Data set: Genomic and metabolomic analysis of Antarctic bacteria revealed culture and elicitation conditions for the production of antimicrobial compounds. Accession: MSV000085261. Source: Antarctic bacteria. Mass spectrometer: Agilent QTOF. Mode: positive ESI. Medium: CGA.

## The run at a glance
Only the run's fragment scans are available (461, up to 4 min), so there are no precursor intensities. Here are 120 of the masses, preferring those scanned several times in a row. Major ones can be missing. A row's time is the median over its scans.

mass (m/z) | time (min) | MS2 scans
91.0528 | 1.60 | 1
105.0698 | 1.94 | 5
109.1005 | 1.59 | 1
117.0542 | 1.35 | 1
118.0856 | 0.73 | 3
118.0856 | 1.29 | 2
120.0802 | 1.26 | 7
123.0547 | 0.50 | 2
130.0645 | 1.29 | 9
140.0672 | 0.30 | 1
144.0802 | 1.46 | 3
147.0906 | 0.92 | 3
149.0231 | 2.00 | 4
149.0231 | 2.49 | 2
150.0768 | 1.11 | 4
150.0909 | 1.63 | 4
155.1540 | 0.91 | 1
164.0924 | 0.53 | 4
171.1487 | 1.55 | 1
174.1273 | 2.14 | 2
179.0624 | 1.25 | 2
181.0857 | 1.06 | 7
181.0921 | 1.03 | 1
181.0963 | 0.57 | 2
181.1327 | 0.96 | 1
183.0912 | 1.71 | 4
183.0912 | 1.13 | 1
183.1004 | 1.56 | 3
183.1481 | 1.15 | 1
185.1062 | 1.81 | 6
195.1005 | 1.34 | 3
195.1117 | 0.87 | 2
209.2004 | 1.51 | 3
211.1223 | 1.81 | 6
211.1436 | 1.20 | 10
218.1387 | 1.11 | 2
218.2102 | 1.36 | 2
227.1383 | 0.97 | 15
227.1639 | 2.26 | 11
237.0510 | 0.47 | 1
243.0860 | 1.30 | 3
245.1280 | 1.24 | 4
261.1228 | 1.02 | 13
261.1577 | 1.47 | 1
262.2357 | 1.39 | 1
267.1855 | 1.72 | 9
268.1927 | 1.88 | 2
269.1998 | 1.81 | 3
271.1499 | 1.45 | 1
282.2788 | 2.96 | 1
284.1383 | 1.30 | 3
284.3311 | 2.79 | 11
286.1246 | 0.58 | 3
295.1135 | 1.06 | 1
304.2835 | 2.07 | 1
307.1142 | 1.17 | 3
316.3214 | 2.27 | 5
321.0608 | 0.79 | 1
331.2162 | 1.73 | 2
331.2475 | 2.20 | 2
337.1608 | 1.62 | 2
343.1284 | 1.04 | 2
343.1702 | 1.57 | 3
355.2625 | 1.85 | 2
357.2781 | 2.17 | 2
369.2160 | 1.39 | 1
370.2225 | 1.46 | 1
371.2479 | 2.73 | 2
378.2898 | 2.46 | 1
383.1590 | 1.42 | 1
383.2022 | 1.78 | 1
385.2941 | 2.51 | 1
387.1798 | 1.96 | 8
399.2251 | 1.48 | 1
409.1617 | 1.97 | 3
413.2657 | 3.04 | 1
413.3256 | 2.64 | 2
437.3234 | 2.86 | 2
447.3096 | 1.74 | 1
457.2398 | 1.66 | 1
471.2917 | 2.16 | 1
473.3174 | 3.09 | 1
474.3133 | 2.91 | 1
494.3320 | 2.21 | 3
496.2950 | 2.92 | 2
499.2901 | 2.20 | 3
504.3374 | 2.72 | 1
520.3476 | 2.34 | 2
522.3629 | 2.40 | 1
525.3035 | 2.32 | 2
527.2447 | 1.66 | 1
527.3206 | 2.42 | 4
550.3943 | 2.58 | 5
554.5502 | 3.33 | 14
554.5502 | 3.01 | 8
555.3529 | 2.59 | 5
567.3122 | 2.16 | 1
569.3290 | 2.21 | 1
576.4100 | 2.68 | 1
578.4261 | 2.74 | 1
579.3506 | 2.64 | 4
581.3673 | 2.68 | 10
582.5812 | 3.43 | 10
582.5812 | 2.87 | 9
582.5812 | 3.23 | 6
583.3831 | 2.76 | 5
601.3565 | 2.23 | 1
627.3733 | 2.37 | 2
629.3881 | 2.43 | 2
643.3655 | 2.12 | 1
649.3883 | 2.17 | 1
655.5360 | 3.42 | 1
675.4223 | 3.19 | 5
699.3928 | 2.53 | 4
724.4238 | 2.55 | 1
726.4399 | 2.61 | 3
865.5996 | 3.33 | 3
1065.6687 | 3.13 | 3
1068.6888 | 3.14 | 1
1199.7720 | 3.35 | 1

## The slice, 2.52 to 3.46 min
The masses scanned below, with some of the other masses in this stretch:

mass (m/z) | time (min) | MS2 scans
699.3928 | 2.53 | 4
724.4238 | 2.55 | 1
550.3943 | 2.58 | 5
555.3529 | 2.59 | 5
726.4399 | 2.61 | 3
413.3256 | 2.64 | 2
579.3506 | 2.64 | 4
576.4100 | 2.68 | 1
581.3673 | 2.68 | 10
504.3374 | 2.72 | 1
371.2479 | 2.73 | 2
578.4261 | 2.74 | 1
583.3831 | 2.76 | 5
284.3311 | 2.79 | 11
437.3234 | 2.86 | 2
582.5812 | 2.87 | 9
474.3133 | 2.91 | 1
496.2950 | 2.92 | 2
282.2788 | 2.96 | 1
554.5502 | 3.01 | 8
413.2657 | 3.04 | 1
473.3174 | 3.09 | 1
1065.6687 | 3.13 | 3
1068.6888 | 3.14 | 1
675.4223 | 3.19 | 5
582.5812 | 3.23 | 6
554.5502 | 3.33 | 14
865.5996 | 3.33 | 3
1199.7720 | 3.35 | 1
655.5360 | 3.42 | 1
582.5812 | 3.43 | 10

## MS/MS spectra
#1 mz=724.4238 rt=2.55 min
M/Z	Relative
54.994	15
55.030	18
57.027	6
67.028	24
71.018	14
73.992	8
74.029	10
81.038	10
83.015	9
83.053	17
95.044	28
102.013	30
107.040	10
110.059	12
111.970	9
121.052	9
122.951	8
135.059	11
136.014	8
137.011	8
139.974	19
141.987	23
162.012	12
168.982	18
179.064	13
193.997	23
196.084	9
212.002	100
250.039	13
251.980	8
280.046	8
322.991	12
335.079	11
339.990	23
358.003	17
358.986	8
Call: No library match. No confident formula. Low-mass fragments fit 67.028 C3H3N2+, 55.030 C2H3N2+.

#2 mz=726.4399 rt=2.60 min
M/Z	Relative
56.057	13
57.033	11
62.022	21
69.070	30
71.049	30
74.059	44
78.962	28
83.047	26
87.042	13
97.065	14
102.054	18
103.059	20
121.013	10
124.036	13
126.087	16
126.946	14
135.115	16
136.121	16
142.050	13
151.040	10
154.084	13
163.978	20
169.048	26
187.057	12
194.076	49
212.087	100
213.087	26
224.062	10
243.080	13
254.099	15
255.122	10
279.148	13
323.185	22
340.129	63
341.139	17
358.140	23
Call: Ion formula probably C38H64NO12+.
Fragment ions:
57.033 C3H5O+
69.070 C5H9+
71.049 C4H7O+
97.065 C6H9O+
121.013 C3H5O5+
151.040 C8H7O3+
154.084 C8H12NO2+
169.048 C8H9O4+
243.080 C18H11O+
255.122 C13H19O5+
323.185 C18H27O5+
341.139 C20H21O5+

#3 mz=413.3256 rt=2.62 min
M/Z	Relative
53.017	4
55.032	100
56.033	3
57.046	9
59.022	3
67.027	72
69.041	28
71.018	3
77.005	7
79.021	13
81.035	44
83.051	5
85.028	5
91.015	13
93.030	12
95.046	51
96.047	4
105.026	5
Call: Ion formula probably C24H45O5+. A better scan would help confirm this. Much of the strong signal is not assigned to this ion.

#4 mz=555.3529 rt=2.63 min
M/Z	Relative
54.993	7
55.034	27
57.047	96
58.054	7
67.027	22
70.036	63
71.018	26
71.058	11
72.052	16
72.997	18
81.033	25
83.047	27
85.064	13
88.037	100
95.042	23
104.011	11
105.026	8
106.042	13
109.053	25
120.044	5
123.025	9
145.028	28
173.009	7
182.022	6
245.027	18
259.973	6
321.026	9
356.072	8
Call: Ion formula probably C28H52NaO9+. Another ion of the same compound would help confirm this. Much of the strong signal is not assigned to this ion.

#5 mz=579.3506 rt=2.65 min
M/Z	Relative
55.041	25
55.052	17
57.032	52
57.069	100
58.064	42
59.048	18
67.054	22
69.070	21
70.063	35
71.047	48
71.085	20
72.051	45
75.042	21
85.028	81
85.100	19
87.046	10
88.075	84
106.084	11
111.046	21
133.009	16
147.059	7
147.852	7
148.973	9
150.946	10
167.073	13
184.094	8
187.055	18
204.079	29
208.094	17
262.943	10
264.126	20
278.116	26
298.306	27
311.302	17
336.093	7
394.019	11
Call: Ion formula probably C32H51O9+. A better scan would help confirm this.

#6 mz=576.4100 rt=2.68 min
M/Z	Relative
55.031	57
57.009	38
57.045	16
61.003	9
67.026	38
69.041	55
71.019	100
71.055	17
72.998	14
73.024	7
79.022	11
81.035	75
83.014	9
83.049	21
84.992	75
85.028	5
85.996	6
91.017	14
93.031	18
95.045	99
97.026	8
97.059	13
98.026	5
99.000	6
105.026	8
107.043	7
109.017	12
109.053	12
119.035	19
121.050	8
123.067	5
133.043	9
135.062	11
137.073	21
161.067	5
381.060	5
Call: Ion formula probably C30H58NO9+. A better scan would help confirm this. Much of the strong signal is not assigned to this ion.

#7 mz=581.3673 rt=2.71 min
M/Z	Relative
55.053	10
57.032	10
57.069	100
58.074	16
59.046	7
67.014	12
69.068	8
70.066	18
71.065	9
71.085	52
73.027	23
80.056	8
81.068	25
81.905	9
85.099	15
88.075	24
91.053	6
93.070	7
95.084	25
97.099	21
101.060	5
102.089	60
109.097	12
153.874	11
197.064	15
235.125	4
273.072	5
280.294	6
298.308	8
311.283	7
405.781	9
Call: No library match. No confident formula. Low-mass fragments fit 88.075 C4H10NO+, 73.027 C3H5O2+, 71.085 C5H11+, 70.066 C4H8N+, 69.068 C5H9+, 57.069 C4H9+, 55.053 C4H7+. Commonly read as 70.066 (proline immonium), though other structures fit.

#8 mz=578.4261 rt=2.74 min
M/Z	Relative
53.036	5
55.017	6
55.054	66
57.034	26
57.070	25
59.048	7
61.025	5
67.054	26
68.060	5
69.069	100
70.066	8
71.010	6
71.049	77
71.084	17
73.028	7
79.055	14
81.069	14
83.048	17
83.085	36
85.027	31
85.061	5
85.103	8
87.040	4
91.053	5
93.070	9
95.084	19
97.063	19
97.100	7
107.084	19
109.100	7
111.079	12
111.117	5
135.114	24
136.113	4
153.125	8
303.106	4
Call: Ion formula probably C28H61NNaO9+. Another ion of the same compound would help confirm this.
Fragment ions:
55.054 C4H7+
57.034 C3H5O+
57.070 C4H9+
59.048 C3H7O+
67.054 C5H7+
69.069 C5H9+
70.066 C4H8N+
71.010 CH4NaO2+
71.049 C4H7O+
71.084 C5H11+
73.028 C3H5O2+
79.055 C6H7+
81.069 C6H9+
83.048 C5H7O+
83.085 C6H11+
91.053 C7H7+
93.070 C7H9+
97.100 C7H13+
111.117 C8H15+
136.113 C9H14N+
153.125 C8H18NaO+

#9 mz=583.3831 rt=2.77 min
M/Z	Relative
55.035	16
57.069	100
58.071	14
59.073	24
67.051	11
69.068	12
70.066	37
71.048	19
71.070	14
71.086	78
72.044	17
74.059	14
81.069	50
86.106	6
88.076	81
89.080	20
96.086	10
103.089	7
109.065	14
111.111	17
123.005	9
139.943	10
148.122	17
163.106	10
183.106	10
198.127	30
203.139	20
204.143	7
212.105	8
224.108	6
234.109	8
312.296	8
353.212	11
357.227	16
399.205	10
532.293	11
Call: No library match. No confident formula. Low-mass fragments fit 163.106 C6H15N2O3+, 88.076 C4H10NO+, 74.059 C3H8NO+, 72.044 C3H6NO+, 71.086 C5H11+, 70.066 C4H8N+, 57.069 C4H9+. Commonly read as 70.066 (proline immonium), though other structures fit.

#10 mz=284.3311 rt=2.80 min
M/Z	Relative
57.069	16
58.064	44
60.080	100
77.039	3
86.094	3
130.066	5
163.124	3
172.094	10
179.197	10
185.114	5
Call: [M]+ of C19H42N; probably cetrimonium, CCCCCCCCCCCCCCCC[N+](C)(C)C or a near isomer. Class: Organonitrogen compounds.
Fragment ions:
57.069 C4H9+
58.064 C3H8N+
60.080 C3H10N+

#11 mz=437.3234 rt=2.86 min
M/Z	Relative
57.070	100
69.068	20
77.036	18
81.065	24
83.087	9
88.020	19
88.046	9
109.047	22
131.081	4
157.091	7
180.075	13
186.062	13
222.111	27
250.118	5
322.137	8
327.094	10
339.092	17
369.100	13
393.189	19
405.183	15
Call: Ion formula C24H46NaO5+; adduct and structure open. Another ion of the same compound would help confirm this.

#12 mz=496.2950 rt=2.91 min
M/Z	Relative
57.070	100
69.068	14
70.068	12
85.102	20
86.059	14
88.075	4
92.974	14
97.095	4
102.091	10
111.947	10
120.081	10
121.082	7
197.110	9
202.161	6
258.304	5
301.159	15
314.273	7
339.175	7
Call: Ion formula probably C28H44NNaO3P+. Another ion of the same compound would help confirm this.
Fragment ions:
57.070 C4H9+
69.068 C5H9+
85.102 C6H13+
92.974 CH2O3P+
120.081 C8H10N+

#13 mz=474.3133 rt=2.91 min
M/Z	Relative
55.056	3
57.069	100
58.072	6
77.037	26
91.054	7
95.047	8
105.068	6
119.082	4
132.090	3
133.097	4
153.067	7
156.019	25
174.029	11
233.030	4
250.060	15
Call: Ion formula probably C28H45NO3P+.
Fragment ions:
57.069 C4H9+
77.037 C6H5+
91.054 C7H7+
153.067 C5H14O3P+
250.060 C12H13NO3P+
Ranked candidates for C28H44NO3P [M+H]+:
0.15 CC(C)(C)c1ccc(OP(N)(=O)Oc2ccc(C(C)(C)C)cc2C(C)(C)C)c(C(C)(C)C)c1 (in silico)
0.85 other

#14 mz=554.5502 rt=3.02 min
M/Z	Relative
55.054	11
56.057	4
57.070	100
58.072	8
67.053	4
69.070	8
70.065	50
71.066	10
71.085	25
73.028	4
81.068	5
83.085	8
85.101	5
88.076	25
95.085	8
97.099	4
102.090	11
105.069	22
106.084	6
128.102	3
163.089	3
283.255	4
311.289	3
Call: Ion formula probably C35H72NO3+.
Fragment ions:
55.054 C4H7+
57.070 C4H9+
69.070 C5H9+
71.085 C5H11+
83.085 C6H11+
85.101 C6H13+
95.085 C7H11+
105.069 C8H9+

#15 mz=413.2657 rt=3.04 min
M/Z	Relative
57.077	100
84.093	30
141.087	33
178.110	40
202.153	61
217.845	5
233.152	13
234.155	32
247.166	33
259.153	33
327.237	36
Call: Ion formula probably C24H38NaO4+. A better scan would help confirm this. Much of the strong signal is not assigned to this ion.

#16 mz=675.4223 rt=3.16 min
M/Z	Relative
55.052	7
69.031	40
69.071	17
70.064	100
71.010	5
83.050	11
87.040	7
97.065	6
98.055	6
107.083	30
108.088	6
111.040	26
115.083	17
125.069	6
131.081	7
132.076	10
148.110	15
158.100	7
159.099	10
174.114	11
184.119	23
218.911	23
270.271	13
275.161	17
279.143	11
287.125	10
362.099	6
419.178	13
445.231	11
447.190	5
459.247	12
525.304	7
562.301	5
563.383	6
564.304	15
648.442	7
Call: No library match. No confident formula. Low-mass fragments fit 83.050 C5H7O+, 70.064 C4H8N+, 69.071 C5H9+. Commonly read as 70.064 (proline immonium), though other structures fit.

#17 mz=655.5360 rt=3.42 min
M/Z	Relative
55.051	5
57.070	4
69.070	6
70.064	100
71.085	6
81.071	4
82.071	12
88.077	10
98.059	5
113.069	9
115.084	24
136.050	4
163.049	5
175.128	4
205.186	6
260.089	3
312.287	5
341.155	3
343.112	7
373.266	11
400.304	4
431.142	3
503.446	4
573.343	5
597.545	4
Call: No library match. No confident formula. Low-mass fragments fit 71.085 C5H11+, 70.064 C4H8N+, 69.070 C5H9+. Commonly read as 70.064 (proline immonium), though other structures fit.

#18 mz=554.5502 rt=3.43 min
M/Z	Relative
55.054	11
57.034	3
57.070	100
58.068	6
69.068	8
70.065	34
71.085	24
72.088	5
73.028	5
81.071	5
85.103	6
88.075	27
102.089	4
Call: Ion formula probably C35H72NO3+.
Fragment ions:
55.054 C4H7+
57.070 C4H9+
69.068 C5H9+
71.085 C5H11+
73.028 C3H5O2+
81.071 C6H9+

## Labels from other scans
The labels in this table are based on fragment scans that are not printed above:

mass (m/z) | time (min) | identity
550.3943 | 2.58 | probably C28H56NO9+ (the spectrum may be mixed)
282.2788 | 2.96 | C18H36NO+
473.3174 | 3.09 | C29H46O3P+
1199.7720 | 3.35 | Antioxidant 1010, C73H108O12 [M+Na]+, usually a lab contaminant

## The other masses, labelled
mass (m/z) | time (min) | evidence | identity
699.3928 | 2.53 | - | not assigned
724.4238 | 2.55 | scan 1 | not assigned
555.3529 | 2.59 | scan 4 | tentatively C28H52NaO9+ (the spectrum may be mixed)
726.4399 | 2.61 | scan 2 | tentatively C38H64NO12+
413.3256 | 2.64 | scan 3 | tentatively C24H45O5+ (the spectrum may be mixed)
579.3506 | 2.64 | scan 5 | tentatively C32H51O9+
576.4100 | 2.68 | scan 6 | tentatively C30H58NO9+ (the spectrum may be mixed)
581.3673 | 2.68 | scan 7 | not assigned
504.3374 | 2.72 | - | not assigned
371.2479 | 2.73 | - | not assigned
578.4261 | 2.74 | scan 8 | tentatively C28H61NNaO9+
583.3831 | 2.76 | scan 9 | not assigned
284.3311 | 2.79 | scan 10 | likely cetrimonium or an isomer, C19H42N [M]+, usually a lab contaminant
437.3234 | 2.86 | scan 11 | probably C24H46NaO5+
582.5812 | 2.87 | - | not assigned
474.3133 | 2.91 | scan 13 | tentatively C28H45NO3P+
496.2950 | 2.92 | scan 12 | tentatively C28H44NNaO3P+
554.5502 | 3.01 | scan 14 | tentatively C35H72NO3+
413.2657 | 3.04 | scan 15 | tentatively C24H38NaO4+ (the spectrum may be mixed)
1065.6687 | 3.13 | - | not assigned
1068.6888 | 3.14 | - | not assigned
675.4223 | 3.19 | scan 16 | not assigned
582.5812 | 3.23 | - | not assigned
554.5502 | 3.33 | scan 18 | tentatively C35H72NO3+
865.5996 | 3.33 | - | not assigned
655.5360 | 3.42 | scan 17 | not assigned
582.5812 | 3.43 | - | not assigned